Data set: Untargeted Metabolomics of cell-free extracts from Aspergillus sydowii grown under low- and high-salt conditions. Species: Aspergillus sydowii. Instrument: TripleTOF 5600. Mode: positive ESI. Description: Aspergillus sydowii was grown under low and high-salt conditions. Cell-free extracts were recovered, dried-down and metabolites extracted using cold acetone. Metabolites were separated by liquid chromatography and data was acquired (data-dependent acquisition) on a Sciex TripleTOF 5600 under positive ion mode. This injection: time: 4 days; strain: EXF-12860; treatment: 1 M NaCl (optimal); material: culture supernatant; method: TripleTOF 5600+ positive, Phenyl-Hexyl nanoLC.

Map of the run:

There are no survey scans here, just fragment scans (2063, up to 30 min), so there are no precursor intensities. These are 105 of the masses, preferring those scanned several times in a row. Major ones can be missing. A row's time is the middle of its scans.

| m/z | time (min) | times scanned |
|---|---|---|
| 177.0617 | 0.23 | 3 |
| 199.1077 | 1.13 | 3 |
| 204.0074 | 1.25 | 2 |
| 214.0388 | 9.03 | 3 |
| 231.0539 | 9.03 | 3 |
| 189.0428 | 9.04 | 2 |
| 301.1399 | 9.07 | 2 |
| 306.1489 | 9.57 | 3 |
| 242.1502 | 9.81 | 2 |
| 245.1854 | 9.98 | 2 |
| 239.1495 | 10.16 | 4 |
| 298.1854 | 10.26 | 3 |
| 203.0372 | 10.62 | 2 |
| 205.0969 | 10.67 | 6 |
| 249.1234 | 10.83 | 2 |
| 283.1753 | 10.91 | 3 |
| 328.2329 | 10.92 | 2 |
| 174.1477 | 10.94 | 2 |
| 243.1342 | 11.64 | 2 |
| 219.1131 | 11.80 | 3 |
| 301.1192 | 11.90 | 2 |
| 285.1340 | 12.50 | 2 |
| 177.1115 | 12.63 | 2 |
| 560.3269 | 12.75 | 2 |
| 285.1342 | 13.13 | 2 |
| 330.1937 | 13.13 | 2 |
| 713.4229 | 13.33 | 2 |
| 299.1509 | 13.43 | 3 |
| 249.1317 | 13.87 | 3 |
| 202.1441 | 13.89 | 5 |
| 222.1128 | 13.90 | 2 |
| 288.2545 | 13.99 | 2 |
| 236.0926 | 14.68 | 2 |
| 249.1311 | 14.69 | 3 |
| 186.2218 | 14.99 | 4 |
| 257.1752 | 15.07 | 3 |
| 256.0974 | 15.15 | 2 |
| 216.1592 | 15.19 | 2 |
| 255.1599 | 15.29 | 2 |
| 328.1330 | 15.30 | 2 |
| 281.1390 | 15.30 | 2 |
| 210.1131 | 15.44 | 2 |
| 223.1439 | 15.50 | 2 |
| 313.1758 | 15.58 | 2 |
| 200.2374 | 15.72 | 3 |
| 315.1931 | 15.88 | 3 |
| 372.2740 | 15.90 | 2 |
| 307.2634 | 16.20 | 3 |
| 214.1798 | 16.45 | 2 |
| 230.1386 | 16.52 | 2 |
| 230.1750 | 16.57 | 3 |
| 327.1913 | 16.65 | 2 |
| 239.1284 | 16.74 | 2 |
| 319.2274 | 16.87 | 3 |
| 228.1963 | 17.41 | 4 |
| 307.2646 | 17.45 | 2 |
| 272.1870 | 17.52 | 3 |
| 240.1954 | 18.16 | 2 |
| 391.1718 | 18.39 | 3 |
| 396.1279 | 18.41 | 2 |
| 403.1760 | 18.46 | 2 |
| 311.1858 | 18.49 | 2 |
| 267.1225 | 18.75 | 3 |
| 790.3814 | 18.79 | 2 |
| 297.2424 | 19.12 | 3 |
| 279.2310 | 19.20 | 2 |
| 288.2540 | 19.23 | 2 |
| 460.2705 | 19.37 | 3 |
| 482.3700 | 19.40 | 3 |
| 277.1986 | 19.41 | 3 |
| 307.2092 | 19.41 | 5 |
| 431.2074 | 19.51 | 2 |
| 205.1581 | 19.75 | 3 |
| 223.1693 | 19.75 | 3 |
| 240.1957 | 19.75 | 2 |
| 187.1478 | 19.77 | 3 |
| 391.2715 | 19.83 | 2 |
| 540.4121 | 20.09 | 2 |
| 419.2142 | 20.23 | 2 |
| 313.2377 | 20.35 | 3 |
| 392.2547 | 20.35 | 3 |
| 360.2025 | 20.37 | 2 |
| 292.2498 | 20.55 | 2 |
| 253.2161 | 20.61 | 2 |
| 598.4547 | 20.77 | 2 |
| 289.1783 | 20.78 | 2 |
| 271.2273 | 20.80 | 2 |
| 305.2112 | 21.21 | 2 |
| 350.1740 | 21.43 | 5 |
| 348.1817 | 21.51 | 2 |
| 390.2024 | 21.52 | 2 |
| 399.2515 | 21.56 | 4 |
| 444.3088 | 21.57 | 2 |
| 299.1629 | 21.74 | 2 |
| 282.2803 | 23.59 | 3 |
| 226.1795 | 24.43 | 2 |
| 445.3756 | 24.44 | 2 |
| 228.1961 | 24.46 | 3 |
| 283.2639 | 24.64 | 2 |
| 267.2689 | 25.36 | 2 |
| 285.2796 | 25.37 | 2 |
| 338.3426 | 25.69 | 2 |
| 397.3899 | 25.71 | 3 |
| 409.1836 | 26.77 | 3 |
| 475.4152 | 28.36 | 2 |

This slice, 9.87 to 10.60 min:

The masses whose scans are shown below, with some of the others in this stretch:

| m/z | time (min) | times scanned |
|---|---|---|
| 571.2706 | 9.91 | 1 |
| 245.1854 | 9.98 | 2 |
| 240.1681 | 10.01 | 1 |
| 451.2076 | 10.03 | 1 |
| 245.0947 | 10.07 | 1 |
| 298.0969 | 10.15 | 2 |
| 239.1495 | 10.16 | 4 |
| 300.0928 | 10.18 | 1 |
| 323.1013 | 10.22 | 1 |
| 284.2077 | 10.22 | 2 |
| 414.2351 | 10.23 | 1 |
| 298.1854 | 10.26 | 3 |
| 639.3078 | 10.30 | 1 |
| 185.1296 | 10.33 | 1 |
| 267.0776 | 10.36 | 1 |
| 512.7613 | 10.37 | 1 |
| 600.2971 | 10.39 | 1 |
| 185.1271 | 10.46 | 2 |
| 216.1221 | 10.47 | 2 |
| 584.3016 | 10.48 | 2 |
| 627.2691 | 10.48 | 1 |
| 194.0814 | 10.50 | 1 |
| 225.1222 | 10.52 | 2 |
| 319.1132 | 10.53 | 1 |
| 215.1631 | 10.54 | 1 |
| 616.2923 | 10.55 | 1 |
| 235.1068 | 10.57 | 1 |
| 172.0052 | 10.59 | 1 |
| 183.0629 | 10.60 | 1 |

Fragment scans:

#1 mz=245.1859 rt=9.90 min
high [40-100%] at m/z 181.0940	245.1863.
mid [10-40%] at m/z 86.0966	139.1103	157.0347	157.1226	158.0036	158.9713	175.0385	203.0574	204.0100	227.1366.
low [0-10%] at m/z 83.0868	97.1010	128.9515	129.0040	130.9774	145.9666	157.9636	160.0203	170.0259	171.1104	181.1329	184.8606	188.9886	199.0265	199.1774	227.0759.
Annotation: C12H25N2O3+; most likely C12H24N2O3 as [M+H]+. No structure assigned.

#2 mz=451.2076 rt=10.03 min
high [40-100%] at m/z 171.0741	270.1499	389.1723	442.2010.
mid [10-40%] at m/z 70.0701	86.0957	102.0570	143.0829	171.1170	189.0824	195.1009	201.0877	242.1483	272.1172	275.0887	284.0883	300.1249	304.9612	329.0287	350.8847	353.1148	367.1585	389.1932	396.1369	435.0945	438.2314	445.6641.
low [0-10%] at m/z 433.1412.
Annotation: By mass alone: 171.1170 C13H15+, 86.0957 C5H12N+.

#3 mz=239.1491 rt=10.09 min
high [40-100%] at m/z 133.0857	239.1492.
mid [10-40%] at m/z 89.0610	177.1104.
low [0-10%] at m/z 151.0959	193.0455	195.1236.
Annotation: Likely pentaethylene glycol, OCCOCCOCCOCCOCCO (C10H22O6, [M+H]+).
Annotated peaks:
- 89.0610 C4H9O2+ (loss of C6H14O4)
- 133.0857 C6H13O3+ (loss of C4H10O3)
- 151.0959 C6H15O4+ (loss of C4H8O2)
- 195.1236 C8H19O5+ (loss of C2H4O)
- 239.1492 C10H23O6+ (precursor)
Chance of each structure for C10H22O6 [M+H]+:
- pentaethylene glycol, OCCOCCOCCOCCOCCO, p=0.88
- something else, p=0.12

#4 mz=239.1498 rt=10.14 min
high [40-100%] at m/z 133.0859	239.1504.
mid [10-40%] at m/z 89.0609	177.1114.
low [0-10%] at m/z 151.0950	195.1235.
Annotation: Likely pentaethylene glycol, OCCOCCOCCOCCOCCO (C10H22O6, [M+H]+).
Annotated peaks:
- 89.0609 C4H9O2+ (loss of C6H14O4)
- 133.0859 C6H13O3+ (loss of C4H10O3)
- 177.1114 C8H17O4+ (loss of C2H6O2)
- 195.1235 C8H19O5+ (loss of C2H4O)
- 239.1504 C10H23O6+ (precursor)
Chance of each structure for C10H22O6 [M+H]+:
- pentaethylene glycol, OCCOCCOCCOCCOCCO, p=0.89
- something else, p=0.11

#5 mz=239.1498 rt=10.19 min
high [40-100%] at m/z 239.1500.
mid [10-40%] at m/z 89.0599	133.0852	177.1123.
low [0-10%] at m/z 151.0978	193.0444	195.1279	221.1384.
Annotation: Composition C10H23O6+; not identified further. May be an in-source fragment.
Annotated peaks:
- 89.0599 C4H9O2+ (loss of C6H14O4)
- 133.0852 C6H13O3+ (loss of C4H10O3)
- 151.0978 C6H15O4+ (loss of C4H8O2)
- 177.1123 C8H17O4+ (loss of C2H6O2)
- 221.1384 C10H21O5+ (loss of H2O)
- 239.1500 C10H23O6+ (precursor)

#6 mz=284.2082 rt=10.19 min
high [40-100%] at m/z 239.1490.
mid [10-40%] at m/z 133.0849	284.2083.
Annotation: Tentatively 3,6,9,12,15-Pentaoxaheptadecan-1-ol, CCOCCOCCOCCOCCOCCO (C12H26O6, [M+NH4]+).
Annotated peaks:
- 133.0849 C6H13O3+
- 239.1490 C10H23O6+ (loss of C2H7N)
- 284.2083 C12H30NO6+ (precursor)
Chance of each structure for C12H26O6 [M+NH4]+:
- 3,6,9,12,15-Pentaoxaheptadecan-1-ol, CCOCCOCCOCCOCCOCCO, p=0.51
- something else, p=0.49

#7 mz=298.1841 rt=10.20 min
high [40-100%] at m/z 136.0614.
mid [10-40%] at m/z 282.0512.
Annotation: Ranked ion formulas (unconfirmed): C12H28NO7+ 0.15.

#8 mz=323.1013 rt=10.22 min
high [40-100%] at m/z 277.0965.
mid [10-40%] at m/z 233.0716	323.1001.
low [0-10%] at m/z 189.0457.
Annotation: Reads as metal adduct ion.

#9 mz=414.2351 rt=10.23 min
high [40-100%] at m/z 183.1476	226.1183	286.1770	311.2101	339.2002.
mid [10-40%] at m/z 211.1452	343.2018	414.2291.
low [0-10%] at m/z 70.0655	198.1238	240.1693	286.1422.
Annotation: C18H32N5O6+; most likely C18H31N5O6 as [M+H]+. No structure assigned.
Annotated peaks:
- 70.0655 C4H8N+
- 198.1238 C9H16N3O2+
- 211.1452 C11H19N2O2+
- 226.1183 C10H16N3O3+ (loss of C8H16N2O3)
- 240.1693 C12H22N3O2+ (loss of C6H10N2O4)
- 286.1770 C13H24N3O4+ (loss of C5H8N2O2)

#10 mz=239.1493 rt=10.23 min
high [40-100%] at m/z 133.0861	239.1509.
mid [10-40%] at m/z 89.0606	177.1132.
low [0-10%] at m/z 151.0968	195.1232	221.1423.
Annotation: Composition C10H23O6+; not identified further. May be an in-source fragment.
Annotated peaks:
- 89.0606 C4H9O2+ (loss of C6H14O4)
- 133.0861 C6H13O3+ (loss of C4H10O3)
- 151.0968 C6H15O4+ (loss of C4H8O2)
- 177.1132 C8H17O4+ (loss of C2H6O2)
- 195.1232 C8H19O5+ (loss of C2H4O)
- 239.1509 C10H23O6+ (precursor)

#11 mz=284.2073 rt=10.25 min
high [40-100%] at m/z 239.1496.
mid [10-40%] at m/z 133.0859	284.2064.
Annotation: Best ion formula, uncertain: C12H30NO6+.
Annotated peaks:
- 133.0859 C6H13O3+
- 239.1496 C10H23O6+ (loss of C2H7N)
- 284.2064 C12H30NO6+ (precursor)

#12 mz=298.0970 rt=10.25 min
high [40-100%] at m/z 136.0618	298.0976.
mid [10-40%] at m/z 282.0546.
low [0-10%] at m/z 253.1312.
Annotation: Tentatively 5'-methylthioadenosine, CSCC1OC(n2cnc3c(N)ncnc32)C(O)C1O or a related isomer (C11H15N5O3S, [M+H]+).
Annotated peaks:
- 136.0618 C5H6N5+ (loss of C6H10O3S)
- 298.0976 C11H16N5O3S+ (precursor)
Chance of each structure for C11H15N5O3S [M+H]+:
- 5'-methylthioadenosine, CSCC1OC(n2cnc3c(N)ncnc32)C(O)C1O, p=0.34
- CC1(n2cnc3c(N)ncnc32)OC(CO)C(O)C1S, p=0.07
- CSC1C(CO)OC(n2cnc3c(N)ncnc32)C1O, p=0.04
- something else, p=0.55

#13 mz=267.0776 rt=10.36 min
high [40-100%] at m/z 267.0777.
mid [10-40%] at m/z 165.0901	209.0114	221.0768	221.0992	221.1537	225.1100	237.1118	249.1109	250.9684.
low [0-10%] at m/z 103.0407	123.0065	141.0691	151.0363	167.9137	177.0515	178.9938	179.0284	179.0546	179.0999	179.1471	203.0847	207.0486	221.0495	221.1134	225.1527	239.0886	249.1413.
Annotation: Best ion formula, uncertain: C10H16N2NaO3S+. Another ion of the same compound would help confirm this.

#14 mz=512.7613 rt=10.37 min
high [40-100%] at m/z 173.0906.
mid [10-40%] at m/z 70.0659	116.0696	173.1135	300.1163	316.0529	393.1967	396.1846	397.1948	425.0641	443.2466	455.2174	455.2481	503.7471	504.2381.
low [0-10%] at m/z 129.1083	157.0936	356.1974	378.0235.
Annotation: By mass alone: 116.0696 C5H10NO2+, 70.0659 C4H8N+.

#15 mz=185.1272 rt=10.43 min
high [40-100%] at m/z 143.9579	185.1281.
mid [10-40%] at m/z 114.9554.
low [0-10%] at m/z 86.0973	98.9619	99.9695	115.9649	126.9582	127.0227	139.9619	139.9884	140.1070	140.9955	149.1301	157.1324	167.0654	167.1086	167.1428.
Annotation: Neutral losses: CH3NO to 140.1070. By mass alone: 86.0973 C5H12N+.

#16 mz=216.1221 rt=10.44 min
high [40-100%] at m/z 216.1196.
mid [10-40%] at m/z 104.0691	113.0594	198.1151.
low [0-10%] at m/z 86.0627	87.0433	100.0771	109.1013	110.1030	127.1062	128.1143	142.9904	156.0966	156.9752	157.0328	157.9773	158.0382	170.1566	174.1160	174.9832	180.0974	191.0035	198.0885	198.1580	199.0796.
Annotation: By mass alone: 109.1013 C8H13+, 87.0433 C4H7O2+.

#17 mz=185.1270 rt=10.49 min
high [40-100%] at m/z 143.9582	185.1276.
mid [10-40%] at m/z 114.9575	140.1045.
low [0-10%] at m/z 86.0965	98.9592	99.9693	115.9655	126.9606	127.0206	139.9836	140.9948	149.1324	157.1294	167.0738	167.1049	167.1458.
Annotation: Neutral losses: CH3NO to 140.1045. By mass alone: 86.0965 C5H12N+.

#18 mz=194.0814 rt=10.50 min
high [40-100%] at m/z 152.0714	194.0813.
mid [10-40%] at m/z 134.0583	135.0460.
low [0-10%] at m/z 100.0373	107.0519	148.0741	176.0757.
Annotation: Composition C10H12NO3+; not identified further. A better scan would help confirm this.
Annotated peaks:
- 152.0714 C8H10NO2+ (loss of C2H2O)
- 194.0813 C10H12NO3+ (precursor)

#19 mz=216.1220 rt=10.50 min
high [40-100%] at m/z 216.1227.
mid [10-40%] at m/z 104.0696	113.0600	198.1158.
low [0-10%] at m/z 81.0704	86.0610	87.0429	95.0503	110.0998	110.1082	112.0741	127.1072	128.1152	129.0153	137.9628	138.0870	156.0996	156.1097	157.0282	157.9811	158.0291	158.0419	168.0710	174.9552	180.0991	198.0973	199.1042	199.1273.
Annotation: Best ion formula, uncertain: C10H18NO4+. A better scan would help confirm this.

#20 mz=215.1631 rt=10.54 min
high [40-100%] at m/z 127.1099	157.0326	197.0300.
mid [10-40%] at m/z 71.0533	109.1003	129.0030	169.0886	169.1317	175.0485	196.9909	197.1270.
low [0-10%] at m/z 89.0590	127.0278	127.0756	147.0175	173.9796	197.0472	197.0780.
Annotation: Best ion formula, uncertain: C12H23O3+. A better scan would help confirm this. Much of the strong signal is not assigned to this ion.

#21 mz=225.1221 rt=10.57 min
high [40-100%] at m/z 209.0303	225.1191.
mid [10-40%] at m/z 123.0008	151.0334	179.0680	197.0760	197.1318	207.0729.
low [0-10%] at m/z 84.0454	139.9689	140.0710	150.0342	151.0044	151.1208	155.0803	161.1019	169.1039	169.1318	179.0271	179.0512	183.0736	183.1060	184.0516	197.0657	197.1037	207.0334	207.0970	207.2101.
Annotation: Neutral losses: C2H2O3 to 151.1208. By mass alone: 84.0454 C4H6NO+.

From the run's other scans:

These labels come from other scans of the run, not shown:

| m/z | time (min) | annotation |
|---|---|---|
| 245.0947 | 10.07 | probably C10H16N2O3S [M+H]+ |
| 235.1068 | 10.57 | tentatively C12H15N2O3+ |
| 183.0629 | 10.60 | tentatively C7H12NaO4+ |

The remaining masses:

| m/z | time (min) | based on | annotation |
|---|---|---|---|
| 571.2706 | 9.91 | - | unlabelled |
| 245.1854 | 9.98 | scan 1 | probably C12H24N2O3 [M+H]+ |
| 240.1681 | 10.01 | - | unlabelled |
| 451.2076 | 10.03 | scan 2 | unlabelled |
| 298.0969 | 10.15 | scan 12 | tentatively 5'-methylthioadenosine or an isomer, C11H15N5O3S [M+H]+ |
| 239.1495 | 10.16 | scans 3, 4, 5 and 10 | likely pentaethylene glycol, C10H22O6 [M+H]+, usually a lab contaminant |
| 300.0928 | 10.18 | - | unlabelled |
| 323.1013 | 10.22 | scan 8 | probably a metal adduct ion |
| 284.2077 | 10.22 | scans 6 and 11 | tentatively 3,6,9,12,15-Pentaoxaheptadecan-1-ol, C12H26O6 [M+NH4]+, usually a lab contaminant |
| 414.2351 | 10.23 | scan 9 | probably C18H31N5O6 [M+H]+ |
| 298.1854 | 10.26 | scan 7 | unlabelled |
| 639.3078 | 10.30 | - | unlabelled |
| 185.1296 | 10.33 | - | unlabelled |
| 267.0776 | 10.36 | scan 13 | tentatively C10H16N2NaO3S+ |
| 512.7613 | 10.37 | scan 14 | unlabelled |
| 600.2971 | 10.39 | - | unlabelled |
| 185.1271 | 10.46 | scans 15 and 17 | unlabelled |
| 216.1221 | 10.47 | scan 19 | tentatively C10H18NO4+ |
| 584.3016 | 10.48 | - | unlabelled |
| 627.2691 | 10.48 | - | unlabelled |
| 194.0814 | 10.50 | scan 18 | probably C10H12NO3+ |
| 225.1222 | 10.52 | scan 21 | unlabelled |
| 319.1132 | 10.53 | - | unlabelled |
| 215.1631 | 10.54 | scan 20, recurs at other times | tentatively C12H23O3+ (the spectrum may be mixed) (perhaps background, or a peak's tail) |
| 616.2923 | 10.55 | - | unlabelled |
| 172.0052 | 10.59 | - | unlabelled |